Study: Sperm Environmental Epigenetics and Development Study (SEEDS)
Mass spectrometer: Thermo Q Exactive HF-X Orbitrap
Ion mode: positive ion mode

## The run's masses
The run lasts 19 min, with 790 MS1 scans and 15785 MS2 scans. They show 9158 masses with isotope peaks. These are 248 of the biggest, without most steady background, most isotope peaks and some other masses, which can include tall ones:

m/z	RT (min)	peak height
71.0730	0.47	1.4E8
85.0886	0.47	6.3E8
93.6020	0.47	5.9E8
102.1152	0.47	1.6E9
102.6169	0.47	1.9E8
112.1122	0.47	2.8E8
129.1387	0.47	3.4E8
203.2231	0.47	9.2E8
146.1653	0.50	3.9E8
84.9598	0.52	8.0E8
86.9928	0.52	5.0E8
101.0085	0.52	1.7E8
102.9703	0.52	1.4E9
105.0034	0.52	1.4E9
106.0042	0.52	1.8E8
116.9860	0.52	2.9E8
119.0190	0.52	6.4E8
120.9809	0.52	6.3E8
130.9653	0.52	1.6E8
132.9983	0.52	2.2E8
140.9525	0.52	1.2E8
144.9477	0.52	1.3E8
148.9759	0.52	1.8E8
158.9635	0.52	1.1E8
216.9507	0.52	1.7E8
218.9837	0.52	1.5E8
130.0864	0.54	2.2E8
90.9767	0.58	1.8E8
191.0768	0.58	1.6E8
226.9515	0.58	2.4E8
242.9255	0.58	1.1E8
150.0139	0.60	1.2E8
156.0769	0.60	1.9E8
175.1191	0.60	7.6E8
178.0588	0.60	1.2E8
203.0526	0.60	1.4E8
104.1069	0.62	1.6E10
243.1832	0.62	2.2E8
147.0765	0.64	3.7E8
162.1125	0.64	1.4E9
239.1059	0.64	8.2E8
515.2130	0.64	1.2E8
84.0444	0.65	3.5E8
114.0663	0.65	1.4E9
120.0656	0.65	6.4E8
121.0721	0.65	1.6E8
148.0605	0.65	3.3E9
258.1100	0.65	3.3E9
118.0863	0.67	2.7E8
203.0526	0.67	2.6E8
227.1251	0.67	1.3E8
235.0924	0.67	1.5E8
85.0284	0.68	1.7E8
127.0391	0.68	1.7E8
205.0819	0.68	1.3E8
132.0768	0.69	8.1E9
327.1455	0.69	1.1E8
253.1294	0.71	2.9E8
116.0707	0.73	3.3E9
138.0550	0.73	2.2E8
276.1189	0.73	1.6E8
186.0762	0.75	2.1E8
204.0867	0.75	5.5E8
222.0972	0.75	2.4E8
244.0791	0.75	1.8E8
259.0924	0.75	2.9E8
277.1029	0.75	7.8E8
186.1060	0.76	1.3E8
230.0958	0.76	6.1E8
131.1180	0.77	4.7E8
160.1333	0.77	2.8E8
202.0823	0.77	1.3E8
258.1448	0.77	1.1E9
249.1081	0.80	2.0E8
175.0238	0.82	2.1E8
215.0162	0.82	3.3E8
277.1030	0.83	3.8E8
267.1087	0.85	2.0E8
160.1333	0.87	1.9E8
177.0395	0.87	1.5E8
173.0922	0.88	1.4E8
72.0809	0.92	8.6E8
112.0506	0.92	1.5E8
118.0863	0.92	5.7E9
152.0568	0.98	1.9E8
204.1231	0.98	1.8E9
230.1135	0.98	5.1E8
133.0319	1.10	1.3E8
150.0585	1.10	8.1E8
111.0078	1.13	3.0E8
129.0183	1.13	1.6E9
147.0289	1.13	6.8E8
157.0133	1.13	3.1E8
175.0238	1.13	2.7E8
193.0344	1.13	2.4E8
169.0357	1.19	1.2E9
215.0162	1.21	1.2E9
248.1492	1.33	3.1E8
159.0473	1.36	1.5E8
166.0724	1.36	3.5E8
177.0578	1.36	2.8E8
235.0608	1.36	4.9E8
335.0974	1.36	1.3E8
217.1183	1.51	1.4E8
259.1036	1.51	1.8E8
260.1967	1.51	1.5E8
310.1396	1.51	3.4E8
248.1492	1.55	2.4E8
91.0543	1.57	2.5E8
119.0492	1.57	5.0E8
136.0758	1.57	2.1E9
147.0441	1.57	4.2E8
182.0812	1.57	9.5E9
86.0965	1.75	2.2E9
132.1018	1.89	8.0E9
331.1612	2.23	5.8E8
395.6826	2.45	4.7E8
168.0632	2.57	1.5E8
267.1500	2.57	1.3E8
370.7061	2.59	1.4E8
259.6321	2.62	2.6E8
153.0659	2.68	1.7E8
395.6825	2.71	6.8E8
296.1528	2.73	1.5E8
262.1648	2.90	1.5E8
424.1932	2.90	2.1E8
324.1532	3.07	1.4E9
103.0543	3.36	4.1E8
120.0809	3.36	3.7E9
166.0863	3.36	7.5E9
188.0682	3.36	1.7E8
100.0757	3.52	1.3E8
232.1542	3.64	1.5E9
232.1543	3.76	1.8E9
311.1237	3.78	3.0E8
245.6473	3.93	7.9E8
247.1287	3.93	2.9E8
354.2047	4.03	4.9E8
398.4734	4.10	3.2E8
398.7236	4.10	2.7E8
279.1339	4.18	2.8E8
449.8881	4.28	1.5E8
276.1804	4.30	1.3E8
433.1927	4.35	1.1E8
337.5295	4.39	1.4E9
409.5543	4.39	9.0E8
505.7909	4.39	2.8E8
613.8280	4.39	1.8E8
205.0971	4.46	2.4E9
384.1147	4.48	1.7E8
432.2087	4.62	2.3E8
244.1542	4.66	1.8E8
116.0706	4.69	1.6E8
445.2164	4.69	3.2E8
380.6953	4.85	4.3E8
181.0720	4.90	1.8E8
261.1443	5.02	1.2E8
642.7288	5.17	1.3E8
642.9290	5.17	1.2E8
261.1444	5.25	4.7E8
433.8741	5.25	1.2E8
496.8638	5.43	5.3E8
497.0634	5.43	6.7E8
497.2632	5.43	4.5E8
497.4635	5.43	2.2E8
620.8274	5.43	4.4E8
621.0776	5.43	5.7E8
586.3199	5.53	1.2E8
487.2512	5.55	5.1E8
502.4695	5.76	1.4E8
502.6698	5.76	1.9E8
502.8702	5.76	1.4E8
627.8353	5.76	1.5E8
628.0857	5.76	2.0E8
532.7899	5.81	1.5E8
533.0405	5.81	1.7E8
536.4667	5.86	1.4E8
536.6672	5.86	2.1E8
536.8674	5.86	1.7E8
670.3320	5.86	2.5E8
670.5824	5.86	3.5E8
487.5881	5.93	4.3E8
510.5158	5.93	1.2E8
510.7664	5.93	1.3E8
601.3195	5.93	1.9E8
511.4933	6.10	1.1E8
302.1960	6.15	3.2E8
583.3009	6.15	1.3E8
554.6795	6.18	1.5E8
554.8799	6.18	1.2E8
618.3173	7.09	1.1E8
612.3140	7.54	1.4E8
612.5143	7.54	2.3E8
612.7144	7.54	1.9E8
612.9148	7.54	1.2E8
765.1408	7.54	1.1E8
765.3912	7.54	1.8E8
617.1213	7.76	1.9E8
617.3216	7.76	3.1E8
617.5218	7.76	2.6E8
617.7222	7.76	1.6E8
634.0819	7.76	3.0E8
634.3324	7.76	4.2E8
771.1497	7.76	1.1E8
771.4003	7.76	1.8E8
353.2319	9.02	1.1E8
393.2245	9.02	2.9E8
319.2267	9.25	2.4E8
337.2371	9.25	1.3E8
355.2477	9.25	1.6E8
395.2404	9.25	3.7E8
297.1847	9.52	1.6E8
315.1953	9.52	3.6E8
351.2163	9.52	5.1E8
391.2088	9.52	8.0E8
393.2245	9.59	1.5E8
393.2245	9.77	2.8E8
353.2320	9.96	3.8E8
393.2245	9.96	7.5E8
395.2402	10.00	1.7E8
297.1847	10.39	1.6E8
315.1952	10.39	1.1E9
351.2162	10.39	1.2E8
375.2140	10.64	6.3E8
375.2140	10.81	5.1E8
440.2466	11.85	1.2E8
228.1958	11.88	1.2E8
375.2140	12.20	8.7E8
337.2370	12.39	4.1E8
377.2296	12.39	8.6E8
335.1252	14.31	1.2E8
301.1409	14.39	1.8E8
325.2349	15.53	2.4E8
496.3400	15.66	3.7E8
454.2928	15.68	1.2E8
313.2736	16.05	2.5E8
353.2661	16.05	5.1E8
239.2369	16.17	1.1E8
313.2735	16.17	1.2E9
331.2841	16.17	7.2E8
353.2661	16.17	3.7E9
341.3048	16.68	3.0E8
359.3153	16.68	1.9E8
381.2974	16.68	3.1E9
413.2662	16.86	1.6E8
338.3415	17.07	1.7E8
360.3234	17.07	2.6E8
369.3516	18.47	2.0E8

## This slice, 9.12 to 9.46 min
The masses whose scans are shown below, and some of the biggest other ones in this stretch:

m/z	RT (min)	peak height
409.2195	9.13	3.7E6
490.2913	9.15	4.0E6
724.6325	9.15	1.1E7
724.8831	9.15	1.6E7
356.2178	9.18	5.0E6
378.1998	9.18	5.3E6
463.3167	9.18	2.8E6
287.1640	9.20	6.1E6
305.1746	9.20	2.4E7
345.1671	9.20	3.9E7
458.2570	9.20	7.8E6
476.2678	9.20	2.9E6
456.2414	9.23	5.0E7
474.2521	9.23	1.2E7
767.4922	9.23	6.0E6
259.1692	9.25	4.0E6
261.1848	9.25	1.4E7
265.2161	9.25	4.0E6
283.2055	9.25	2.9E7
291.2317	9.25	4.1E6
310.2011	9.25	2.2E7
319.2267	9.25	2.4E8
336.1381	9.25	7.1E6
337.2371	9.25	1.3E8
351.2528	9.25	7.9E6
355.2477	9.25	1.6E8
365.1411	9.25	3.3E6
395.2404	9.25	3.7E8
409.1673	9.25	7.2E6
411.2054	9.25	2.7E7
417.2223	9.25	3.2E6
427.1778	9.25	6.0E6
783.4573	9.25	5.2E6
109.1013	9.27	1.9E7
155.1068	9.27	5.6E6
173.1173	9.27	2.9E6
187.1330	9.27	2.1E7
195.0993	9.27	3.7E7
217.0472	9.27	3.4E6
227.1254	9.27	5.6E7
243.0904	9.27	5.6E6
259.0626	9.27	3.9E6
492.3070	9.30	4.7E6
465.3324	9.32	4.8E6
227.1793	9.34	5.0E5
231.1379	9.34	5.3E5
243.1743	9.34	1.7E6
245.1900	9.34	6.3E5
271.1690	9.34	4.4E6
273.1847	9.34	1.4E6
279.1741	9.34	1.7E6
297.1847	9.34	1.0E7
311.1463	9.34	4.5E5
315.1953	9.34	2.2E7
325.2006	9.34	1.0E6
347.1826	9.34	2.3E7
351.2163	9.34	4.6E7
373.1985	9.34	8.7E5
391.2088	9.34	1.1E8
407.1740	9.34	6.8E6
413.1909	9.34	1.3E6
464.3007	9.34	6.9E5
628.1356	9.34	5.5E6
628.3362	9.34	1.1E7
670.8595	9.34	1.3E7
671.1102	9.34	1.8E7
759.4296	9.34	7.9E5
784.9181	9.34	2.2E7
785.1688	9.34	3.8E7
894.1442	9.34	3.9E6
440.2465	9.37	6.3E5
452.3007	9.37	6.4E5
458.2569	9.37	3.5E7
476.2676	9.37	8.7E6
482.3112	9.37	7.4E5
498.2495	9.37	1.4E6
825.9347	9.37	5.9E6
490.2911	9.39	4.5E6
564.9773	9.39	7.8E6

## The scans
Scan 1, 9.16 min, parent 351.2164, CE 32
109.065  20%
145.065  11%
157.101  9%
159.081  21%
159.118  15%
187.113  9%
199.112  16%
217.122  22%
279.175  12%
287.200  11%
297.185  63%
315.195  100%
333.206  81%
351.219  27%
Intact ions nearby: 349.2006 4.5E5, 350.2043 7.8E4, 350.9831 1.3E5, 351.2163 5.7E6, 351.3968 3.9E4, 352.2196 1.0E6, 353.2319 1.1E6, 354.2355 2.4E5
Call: C20H31O5+; most likely C20H30O5 as [M+H]+. No structure assigned. (p = 0.73).
Assigned peaks:
109.065 C7H9O+
145.065 C10H9O+
157.101 C12H13+
159.081 C11H11O+
159.118 C12H15+
187.113 C13H15O+
217.122 C14H17O2+
279.175 C20H23O+
287.200 C19H27O2+ (loss of CH2O2 + H2O)
297.185 C20H25O2+ (loss of 3 H2O)
315.195 C20H27O3+ (loss of 2 H2O)
333.206 C20H29O4+ (loss of H2O)
351.219 C20H31O5+ (precursor)

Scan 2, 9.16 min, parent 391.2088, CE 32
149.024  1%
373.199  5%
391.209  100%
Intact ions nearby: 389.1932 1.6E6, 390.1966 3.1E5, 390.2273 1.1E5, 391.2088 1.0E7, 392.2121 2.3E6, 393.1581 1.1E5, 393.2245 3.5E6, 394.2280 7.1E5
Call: The ion is C20H32NaO6+. (p = 1.00).
Chance of each structure for C20H32O6 [M+Na]+:
19(R)-hydroxy Prostaglandin E2, CC(O)CCCC(O)C=CC1C(O)CC(=O)C1CC=CCCCC(=O)O 5%
20-hydroxy-PGE2 (LMFA03010014), O=C(O)CCCC=CCC1C(=O)CC(O)C1C=CC(O)CCCCCO 4%
15S-hydroperoxy-PGE2, CCCCCC(C=CC1C(O)CC(=O)C1CC=CCCCC(=O)O)OO 3%
other 88%
Assigned peaks:
149.024 C8H5O3+
373.199 C20H30NaO5+ (loss of H2O)
391.209 C20H32NaO6+ (precursor)

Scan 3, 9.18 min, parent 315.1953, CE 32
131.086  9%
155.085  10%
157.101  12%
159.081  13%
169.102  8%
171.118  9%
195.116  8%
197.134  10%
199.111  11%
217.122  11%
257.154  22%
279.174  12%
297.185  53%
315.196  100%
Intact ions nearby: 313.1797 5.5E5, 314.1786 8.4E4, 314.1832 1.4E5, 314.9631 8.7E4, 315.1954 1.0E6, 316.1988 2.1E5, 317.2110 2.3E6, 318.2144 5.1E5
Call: Elutes with scan 1, and together they fit one molecule, C20H30O5, as [M+H]+ there and [M+H-2H2O]+ here. So this ion is probably C20H27O3+.
Assigned peaks:
131.086 C10H11+
155.085 C12H11+
157.101 C12H13+
159.081 C11H11O+
169.102 C13H13+
171.118 C13H15+
195.116 C15H15+
199.111 C14H15O+
217.122 C14H17O2+ (loss of C6H10O)
257.154 C17H21O2+ (loss of C3H6O)
279.174 C20H23O+ (loss of 2 H2O)
297.185 C20H25O2+ (loss of H2O)
315.196 C20H27O3+ (precursor)

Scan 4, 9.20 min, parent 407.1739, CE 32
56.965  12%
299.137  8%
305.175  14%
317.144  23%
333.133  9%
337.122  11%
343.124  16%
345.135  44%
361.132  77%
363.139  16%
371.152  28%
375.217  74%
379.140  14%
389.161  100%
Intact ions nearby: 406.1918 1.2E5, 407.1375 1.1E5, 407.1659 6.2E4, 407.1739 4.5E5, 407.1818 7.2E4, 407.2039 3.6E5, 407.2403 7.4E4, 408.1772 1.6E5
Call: Mass differences fit C2H6O to 361.132. The spectrum may be mixed.

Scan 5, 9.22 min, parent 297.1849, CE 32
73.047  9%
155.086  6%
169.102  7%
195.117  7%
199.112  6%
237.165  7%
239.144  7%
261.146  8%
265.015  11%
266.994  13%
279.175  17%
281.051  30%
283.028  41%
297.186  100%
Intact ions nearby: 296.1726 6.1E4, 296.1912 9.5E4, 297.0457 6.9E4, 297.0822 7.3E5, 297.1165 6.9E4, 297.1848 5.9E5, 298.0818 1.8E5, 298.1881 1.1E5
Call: Elutes with scan 1, whose fragments include this mass, so it may be a piece broken off in the ion source. Going by this scan only: Best ion formula, uncertain: C20H25O2+. The spectrum may be mixed.

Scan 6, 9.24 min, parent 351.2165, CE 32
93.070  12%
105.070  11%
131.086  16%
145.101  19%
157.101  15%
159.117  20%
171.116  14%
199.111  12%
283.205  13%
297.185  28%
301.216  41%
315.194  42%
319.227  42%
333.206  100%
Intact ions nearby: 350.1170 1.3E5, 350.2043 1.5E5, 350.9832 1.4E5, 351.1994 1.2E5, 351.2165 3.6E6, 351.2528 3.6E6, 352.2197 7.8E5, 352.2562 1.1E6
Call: [M+H]+ of C20H30O5; best candidate, uncertain: CC1C2=CC(=O)OC2(O)CC2C1C(O)CC1C(C)(CO)CCCC21C. (p = 0.52) The spectrum may be mixed.
Chance of each structure for C20H30O5 [M+H]+:
CC1C2=CC(=O)OC2(O)CC2C1C(O)CC1C(C)(CO)CCCC21C 52%
other 48%
Assigned peaks:
93.070 C7H9+
105.070 C8H9+
131.086 C10H11+
145.101 C11H13+
157.101 C12H13+
159.117 C12H15+
171.116 C13H15+
297.185 C20H25O2+ (loss of 3 H2O)
333.206 C20H29O4+ (loss of H2O)

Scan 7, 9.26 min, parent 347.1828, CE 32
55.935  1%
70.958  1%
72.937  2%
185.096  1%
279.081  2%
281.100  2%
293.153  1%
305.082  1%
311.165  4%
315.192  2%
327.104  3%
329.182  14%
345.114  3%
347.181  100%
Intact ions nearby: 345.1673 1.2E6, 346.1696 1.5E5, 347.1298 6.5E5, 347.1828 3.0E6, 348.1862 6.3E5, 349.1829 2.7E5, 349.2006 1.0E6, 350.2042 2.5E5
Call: Best ion formula, uncertain: C18H28NaO5+. This scan alone may not settle the call.

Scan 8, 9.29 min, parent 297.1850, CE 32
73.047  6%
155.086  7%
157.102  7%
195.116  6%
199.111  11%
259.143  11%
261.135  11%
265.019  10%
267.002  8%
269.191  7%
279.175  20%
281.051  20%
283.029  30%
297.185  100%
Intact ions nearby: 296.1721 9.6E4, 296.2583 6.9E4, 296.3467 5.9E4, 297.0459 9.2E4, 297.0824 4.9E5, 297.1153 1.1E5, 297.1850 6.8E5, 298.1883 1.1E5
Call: Comes out with scan 1, which has this ion among its fragments, so it may be a piece broken off in the ion source. Going by this scan only: Best ion formula, uncertain: C20H25O2+. This scan alone may not settle the call. (p = 0.84) The spectrum may be mixed.
Assigned peaks:
155.086 C12H11+
157.102 C12H13+
199.111 C14H15O+ (loss of C6H10O)
269.191 C19H25O+ (loss of CO)
279.175 C20H23O+ (loss of H2O)
297.185 C20H25O2+ (precursor)

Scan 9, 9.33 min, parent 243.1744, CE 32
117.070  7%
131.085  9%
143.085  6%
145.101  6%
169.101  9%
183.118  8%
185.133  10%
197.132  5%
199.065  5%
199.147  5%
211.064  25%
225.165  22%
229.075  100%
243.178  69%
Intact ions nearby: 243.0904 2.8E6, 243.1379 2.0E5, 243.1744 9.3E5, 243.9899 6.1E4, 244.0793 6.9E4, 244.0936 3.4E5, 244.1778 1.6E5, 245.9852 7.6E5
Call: Fragments with one fitting formula: 169.101 C13H13+, 145.101 C11H13+, 143.085 C11H11+, 131.085 C10H11+, 117.070 C9H9+. The spectrum may be mixed.

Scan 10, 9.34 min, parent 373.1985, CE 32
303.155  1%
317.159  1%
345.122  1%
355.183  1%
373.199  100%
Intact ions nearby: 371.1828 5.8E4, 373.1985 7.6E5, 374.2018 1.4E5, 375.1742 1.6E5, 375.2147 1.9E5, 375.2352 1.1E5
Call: Appears at about the same time as scan 6, and the two masses fit one molecule, C20H30O5, as [M+H]+ there and [M+Na]+ here. So this ion is probably C20H30NaO5+.

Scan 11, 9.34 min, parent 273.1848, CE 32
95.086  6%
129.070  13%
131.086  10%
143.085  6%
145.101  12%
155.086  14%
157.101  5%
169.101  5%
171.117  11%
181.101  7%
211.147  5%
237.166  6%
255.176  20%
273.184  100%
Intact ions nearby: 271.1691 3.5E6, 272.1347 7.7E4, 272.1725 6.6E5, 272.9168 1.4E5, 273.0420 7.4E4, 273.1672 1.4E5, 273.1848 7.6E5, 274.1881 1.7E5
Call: The ion is C18H25O2+. (p = 1.00).
Assigned peaks:
95.086 C7H11+
129.070 C10H9+
131.086 C10H11+
143.085 C11H11+
145.101 C11H13+
155.086 C12H11+
157.101 C12H13+
169.101 C13H13+
171.117 C13H15+
273.184 C18H25O2+ (precursor)

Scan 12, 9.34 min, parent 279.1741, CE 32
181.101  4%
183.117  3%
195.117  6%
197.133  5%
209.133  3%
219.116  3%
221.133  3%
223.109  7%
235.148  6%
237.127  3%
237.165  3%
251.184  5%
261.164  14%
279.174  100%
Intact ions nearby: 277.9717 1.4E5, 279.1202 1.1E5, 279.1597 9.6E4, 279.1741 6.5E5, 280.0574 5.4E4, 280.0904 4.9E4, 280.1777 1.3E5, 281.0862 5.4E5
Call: Elutes with scan 1, whose fragments include this mass, so it may be a piece formed before the scan. Going by this scan only: A weak lead: FA 20:8, C20H24O2, [M+H-H2O]+. (p = 0.54).
Assigned peaks:
181.101 C14H13+ (loss of C6H10O)
183.117 C14H15+ (loss of C6H8O)
195.117 C15H15+ (loss of C5H8O)
197.133 C15H17+ (loss of C5H6O)
209.133 C16H17+ (loss of C4H6O)
219.116 C17H15+ (loss of C3H8O)
221.133 C17H17+ (loss of C3H6O)
235.148 C18H19+ (loss of C2H4O)
237.127 C17H17O+ (loss of C3H6)
261.164 C20H21+ (loss of H2O)
279.174 C20H23O+ (precursor)

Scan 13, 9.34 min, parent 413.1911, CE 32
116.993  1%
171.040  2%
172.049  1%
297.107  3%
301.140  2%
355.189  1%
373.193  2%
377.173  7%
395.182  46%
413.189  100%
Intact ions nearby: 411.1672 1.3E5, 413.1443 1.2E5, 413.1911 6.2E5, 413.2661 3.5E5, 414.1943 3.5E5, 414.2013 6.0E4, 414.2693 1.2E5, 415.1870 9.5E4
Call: Comes out with scan 2, and the two masses fit one molecule, C20H32O6, as [M+Na]+ there and [M+2Na-H]+ here. From this scan alone: Mass differences fit H2O to 395.182. Fragments with one fitting formula: 171.040 C6H7N2O4+.

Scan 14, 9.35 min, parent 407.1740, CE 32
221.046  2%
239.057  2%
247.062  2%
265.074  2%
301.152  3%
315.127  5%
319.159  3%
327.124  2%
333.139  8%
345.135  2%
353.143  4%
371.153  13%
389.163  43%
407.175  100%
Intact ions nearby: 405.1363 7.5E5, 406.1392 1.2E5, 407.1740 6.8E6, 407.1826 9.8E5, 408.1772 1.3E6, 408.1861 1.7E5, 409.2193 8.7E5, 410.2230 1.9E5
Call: Mass differences fit H2O to 389.163, 2 H2O to 371.153.

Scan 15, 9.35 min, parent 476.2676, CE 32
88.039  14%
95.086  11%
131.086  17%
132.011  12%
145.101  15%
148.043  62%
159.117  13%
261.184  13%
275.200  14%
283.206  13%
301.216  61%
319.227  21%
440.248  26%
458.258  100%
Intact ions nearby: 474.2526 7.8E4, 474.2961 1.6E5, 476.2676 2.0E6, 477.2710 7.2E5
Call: C23H42NO7S+; most likely C23H41NO7S as [M+H]+. No structure assigned. (p = 0.98). Class: Fatty Acyls.
Assigned peaks:
88.039 C3H6NO2+
95.086 C7H11+
131.086 C10H11+
132.011 C4H6NO2S+
145.101 C11H13+
148.043 C5H10NO2S+
159.117 C12H15+
275.200 C18H27O2+
283.206 C20H27O+
301.216 C20H29O2+
319.227 C20H31O3+
440.248 C23H38NO5S+ (loss of 2 H2O)
458.258 C23H40NO6S+ (loss of H2O)

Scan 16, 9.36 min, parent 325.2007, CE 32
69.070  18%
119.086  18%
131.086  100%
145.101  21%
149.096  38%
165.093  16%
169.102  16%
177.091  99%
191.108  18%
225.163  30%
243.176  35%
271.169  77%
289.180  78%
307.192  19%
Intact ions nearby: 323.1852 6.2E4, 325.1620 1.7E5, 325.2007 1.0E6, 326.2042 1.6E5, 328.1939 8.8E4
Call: C18H29O5+; most likely C18H28O5 as [M+H]+. No structure assigned. (p = 0.85).
Assigned peaks:
69.070 C5H9+
119.086 C9H11+
131.086 C10H11+
145.101 C11H13+
149.096 C10H13O+
169.102 C13H13+
177.091 C11H13O2+
271.169 C18H23O2+ (loss of 3 H2O)
289.180 C18H25O3+ (loss of 2 H2O)

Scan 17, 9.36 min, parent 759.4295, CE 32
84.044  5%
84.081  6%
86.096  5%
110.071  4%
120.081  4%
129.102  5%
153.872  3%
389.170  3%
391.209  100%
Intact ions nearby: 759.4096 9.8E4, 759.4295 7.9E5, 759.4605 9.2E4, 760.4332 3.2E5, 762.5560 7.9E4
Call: This mass peaks at the same time as that of scan 2, and together they fit one molecule, C20H32O6, as [M+Na]+ there and [2M+Na]+ here. The ion is then C40H64NaO12+.
Assigned peaks:
391.209 C20H32NaO6+

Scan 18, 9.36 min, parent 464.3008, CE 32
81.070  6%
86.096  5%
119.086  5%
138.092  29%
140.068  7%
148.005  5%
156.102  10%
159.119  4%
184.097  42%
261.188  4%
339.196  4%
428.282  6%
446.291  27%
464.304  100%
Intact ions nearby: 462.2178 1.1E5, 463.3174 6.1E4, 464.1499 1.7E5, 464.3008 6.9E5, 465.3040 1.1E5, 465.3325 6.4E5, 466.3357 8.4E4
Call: The ion is C26H42NO6+. (p = 0.97).
Assigned peaks:
81.070 C6H9+
86.096 C5H12N+
119.086 C9H11+
138.092 C8H12NO+
156.102 C8H14NO2+
184.097 C9H14NO3+
446.291 C26H40NO5+ (loss of H2O)
464.304 C26H42NO6+ (precursor)

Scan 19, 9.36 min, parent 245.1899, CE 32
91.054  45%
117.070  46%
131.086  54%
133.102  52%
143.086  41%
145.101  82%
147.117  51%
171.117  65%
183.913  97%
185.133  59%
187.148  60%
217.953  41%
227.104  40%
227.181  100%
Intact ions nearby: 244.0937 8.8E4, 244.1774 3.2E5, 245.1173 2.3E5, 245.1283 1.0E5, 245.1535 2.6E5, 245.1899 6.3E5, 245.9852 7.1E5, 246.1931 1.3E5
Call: Fragments with one fitting formula: 171.117 C13H15+, 147.117 C11H15+, 145.101 C11H13+, 143.086 C11H11+, 133.102 C10H13+, 131.086 C10H11+, 117.070 C9H9+, 91.054 C7H7+. Often a marker: 91.054 (benzyl or tropylium); isomers are possible. The spectrum may be mixed.

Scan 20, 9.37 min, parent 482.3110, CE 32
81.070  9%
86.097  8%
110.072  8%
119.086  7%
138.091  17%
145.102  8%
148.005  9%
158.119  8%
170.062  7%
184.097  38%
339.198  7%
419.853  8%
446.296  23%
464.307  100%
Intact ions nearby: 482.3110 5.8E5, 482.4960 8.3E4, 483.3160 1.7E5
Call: Best ion formula, uncertain: C26H44NO7+. This ion alone may not settle the call.

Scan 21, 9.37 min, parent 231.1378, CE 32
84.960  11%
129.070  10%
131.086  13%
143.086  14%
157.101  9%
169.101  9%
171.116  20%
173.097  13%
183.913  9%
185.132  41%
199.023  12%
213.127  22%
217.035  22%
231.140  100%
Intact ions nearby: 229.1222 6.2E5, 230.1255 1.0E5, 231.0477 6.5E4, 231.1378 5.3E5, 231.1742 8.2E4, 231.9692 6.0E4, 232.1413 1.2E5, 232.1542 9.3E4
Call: Mass differences fit H2O to 213.127, CH2O2 to 185.132, C2H4O2 to 171.116. Fragments with one fitting formula: 169.101 C13H13+, 157.101 C12H13+, 143.086 C11H11+, 131.086 C10H11+, 129.070 C10H9+.

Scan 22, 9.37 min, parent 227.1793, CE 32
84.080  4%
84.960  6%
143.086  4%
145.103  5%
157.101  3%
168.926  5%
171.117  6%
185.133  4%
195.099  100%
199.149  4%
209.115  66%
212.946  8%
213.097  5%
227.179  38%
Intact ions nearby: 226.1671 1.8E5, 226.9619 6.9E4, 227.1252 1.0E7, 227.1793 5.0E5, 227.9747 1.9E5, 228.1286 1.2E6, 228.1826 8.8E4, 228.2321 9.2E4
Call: The ion is C17H23+. This scan alone may not settle the call. Some main peaks are unassigned, so the spectrum may be mixed. The spectrum may be mixed.

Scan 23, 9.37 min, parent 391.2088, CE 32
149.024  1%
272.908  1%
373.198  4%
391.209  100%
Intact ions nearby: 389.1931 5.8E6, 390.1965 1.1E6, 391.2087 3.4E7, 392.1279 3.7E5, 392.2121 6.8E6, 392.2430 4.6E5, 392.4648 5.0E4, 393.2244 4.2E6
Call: The ion is C20H32NaO6+. (p = 0.95).
Assigned peaks:
149.024 C8H5O3+
373.198 C20H30NaO5+ (loss of H2O)
391.209 C20H32NaO6+ (precursor)

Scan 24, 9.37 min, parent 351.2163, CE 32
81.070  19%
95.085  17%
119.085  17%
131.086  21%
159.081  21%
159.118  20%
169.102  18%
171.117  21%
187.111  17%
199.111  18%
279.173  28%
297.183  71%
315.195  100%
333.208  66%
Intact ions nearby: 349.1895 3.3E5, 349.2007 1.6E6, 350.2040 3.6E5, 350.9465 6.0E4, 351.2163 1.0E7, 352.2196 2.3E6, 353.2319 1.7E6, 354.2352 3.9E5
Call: C20H31O5+; most likely C20H30O5 as [M+H]+. No structure assigned. (p = 0.73).
Assigned peaks:
81.070 C6H9+
95.085 C7H11+
119.085 C9H11+
131.086 C10H11+
159.081 C11H11O+
159.118 C12H15+
171.117 C13H15+
187.111 C13H15O+
315.195 C20H27O3+ (loss of 2 H2O)

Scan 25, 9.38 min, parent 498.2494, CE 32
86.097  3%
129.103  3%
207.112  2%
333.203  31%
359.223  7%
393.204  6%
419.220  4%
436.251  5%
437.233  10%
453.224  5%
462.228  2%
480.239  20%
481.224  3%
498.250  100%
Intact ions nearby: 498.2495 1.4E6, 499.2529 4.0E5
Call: Appears at about the same time as scan 15, and together they fit one molecule, C23H41NO7S, as [M+H]+ there and [M+Na]+ here. That would make the ion C23H41NNaO7S+.
Assigned peaks:
86.097 C5H12N+
333.203 C18H30NaO4+
436.251 C22H39NNaO4S+ (loss of CH2O3)
437.233 C22H38NaO5S+ (loss of CH3NO2)
480.239 C23H39NNaO6S+ (loss of H2O)
481.224 C23H38NaO7S+ (loss of NH3)
498.250 C23H41NNaO7S+ (precursor)

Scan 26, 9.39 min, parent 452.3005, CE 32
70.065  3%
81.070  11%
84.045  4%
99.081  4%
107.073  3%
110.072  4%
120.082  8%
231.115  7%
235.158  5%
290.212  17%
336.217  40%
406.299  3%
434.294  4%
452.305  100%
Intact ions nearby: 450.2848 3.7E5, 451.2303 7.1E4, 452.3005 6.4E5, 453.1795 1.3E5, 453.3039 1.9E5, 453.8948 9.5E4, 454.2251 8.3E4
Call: Fragments with one fitting formula: 110.072 C5H8N3+, 99.081 C6H11O+, 84.045 C4H6NO+, 81.070 C6H9+, 70.065 C4H8N+.

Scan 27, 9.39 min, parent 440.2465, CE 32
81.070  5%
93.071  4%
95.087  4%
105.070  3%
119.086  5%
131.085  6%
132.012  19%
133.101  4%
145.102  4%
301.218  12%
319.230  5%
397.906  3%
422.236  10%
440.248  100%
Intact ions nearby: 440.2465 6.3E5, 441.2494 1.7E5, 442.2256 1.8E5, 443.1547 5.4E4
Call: Comes out with scan 15, and together they fit one molecule, C23H41NO7S, as [M+H]+ there and [M+H-2H2O]+ here. That would make the ion C23H38NO5S+.
Assigned peaks:
81.070 C6H9+
93.071 C7H9+
105.070 C8H9+
119.086 C9H11+
131.085 C10H11+
132.012 C4H6NO2S+
133.101 C10H13+
145.102 C11H13+
319.230 C17H35O3S+
422.236 C23H36NO4S+ (loss of H2O)
440.248 C23H38NO5S+ (precursor)

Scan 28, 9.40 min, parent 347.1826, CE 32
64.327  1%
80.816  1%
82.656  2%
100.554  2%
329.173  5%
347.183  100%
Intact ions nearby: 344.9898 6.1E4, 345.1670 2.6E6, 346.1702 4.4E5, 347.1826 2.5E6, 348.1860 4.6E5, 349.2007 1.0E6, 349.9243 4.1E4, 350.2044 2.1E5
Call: Elutes with scan 16, and the two masses fit one molecule, C18H28O5, as [M+H]+ there and [M+Na]+ here. So this ion is probably C18H28NaO5+.

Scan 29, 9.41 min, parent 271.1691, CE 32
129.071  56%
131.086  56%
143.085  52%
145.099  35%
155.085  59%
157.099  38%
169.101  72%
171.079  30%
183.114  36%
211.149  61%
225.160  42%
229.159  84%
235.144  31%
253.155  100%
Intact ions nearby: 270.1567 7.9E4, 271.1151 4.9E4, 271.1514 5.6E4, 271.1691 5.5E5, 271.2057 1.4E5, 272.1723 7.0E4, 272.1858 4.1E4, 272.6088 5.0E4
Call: Mass differences fit C2H2O to 229.159, C2H4O2 to 211.149. Fragments with one fitting formula: 169.101 C13H13+, 155.085 C12H11+, 143.085 C11H11+, 131.086 C10H11+.

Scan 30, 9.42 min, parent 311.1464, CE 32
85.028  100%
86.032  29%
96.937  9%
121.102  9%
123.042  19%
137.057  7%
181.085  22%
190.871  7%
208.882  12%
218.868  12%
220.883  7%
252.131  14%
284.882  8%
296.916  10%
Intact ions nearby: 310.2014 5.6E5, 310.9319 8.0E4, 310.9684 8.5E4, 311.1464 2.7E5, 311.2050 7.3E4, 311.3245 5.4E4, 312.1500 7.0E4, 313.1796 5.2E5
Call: Fragments with one fitting formula: 85.028 C4H5O2+. The spectrum may be mixed.

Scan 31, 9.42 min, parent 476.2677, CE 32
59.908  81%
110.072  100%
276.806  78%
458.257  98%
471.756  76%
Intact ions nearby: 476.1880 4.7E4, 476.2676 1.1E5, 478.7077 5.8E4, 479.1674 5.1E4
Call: The ion is C23H42NO7S+. This scan alone may not settle the call. Some main peaks are unassigned, so the spectrum may be mixed.

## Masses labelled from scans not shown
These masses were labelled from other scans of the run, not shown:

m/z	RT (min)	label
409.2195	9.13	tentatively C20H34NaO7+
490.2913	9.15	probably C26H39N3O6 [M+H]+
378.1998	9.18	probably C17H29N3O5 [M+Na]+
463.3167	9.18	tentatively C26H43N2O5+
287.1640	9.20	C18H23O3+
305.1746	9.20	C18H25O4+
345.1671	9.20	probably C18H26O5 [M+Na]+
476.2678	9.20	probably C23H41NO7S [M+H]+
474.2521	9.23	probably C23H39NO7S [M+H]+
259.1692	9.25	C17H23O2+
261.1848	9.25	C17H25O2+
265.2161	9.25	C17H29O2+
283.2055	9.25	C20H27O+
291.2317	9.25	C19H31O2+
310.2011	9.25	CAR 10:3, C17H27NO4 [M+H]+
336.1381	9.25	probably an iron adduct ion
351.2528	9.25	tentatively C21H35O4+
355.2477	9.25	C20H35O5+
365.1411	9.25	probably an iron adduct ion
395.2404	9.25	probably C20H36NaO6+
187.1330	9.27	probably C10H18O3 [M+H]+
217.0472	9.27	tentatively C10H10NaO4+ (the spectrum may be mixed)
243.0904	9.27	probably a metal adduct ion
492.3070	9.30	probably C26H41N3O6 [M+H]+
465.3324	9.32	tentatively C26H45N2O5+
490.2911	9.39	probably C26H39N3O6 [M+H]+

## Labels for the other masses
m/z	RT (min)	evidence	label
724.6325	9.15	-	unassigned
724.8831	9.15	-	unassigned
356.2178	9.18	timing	probably [M+H]+ of the molecule that gives 378.1998 (C17H29N3O5)
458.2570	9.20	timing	probably [M+H-H2O]+ of the molecule that gives 476.2678 (C23H41NO7S)
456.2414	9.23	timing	probably [M+H-H2O]+ of the molecule that gives 474.2521 (C23H39NO7S)
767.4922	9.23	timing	probably [2M+Na]+ of the molecule that gives 395.2404 (C20H36O6)
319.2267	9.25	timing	probably [M+H-2H2O]+ of the molecule that gives 355.2477 (C20H34O5)
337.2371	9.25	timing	probably [M+H-H2O]+ of the molecule that gives 355.2477 (C20H34O5)
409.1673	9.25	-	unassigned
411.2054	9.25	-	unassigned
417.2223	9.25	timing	probably [M+2Na-H]+ of the molecule that gives 395.2404 (C20H36O6)
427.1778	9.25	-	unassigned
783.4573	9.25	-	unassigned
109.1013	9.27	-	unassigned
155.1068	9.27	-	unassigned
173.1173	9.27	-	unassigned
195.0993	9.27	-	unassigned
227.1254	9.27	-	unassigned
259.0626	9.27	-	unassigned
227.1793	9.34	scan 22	probably C17H23+ (the spectrum may be mixed)
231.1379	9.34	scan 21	unassigned
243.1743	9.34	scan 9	unassigned
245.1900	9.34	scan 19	unassigned
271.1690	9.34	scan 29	unassigned
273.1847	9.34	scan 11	C18H25O2+
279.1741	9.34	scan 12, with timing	tentatively FA 20:8, C20H24O2 [M+H-H2O]+, though it may just be an in-source fragment of the molecule that gives 351.2163 (C20H30O5)
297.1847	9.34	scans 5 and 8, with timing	C20H25O2+, probably an in-source fragment of the molecule that gives 351.2163 (C20H30O5)
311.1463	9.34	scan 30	unassigned
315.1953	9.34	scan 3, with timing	probably [M+H-2H2O]+ of the molecule that gives 351.2163 (C20H30O5)
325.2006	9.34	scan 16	probably C18H28O5 [M+H]+
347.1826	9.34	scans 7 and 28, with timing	probably [M+Na]+ of the molecule that gives 325.2006 (C18H28O5)
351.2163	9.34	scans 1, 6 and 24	tentatively CC1C2=CC(=O)OC2(O)CC2C1C(O)CC1C(C)(CO)CCCC21C, C20H30O5 [M+H]+ (the spectrum may be mixed)
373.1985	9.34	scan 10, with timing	probably [M+Na]+ of the molecule that gives 351.2163 (C20H30O5)
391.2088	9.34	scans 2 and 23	C20H32NaO6+, which with 413.1909 and 759.4296 fits [M+Na]+ of C20H32O6
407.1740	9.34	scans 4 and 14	unassigned
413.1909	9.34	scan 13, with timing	probably [M+2Na-H]+ of the molecule that gives 391.2088 (C20H32O6)
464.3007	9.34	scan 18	C26H42NO6+
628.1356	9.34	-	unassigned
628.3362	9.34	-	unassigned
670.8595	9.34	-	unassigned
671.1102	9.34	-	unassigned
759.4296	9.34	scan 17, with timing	probably [2M+Na]+ of the molecule that gives 391.2088 (C20H32O6)
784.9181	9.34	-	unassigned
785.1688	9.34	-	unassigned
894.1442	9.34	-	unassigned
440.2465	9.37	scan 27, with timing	probably [M+H-2H2O]+ of the molecule that gives 476.2676 (C23H41NO7S)
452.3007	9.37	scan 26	unassigned
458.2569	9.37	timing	probably [M+H-H2O]+ of the molecule that gives 476.2676 (C23H41NO7S)
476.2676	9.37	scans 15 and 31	probably C23H41NO7S [M+H]+
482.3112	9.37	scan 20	tentatively C26H44NO7+
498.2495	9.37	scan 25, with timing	probably [M+Na]+ of the molecule that gives 476.2676 (C23H41NO7S)
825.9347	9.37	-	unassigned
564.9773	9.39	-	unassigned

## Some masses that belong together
- At 9.18 min, 2 masses probably come from one molecule, C17H29N3O5: 378.1998 [M+Na]+ and 356.2178 [M+H]+.
- At 9.20 min, 2 masses probably come from one molecule, C23H41NO7S: 476.2678 [M+H]+ and 458.2570 [M+H-H2O]+.
- At 9.23 min, 2 masses probably come from one molecule, C23H39NO7S: 474.2521 [M+H]+ and 456.2414 [M+H-H2O]+.
- At 9.25 min, 3 masses probably come from one molecule, C20H36O6: 395.2404 [M+Na]+, 417.2223 [M+2Na-H]+ and 767.4922 [2M+Na]+.
- At 9.25 min, 3 masses probably come from one molecule, C20H34O5: 355.2477 [M+H]+, 337.2371 [M+H-H2O]+ and 319.2267 [M+H-2H2O]+.
- At 9.34 min, 4 masses probably come from one molecule, tentatively CC1C2=CC(=O)OC2(O)CC2C1C(O)CC1C(C)(CO)CCCC21C (C20H30O5): 351.2163 [M+H]+, 373.1985 [M+Na]+, 315.1953 [M+H-2H2O]+ and 297.1847 fragment.
- At 9.34 min, 2 masses probably come from one molecule, C18H28O5: 325.2006 [M+H]+ and 347.1826 [M+Na]+.
- At 9.34 min, 3 masses probably come from one molecule, C20H32O6: 391.2088 [M+Na]+, 413.1909 [M+2Na-H]+ and 759.4296 [2M+Na]+.
- At 9.37 min, 4 masses probably come from one molecule, C23H41NO7S: 476.2676 [M+H]+, 498.2495 [M+Na]+, 458.2569 [M+H-H2O]+ and 440.2465 [M+H-2H2O]+.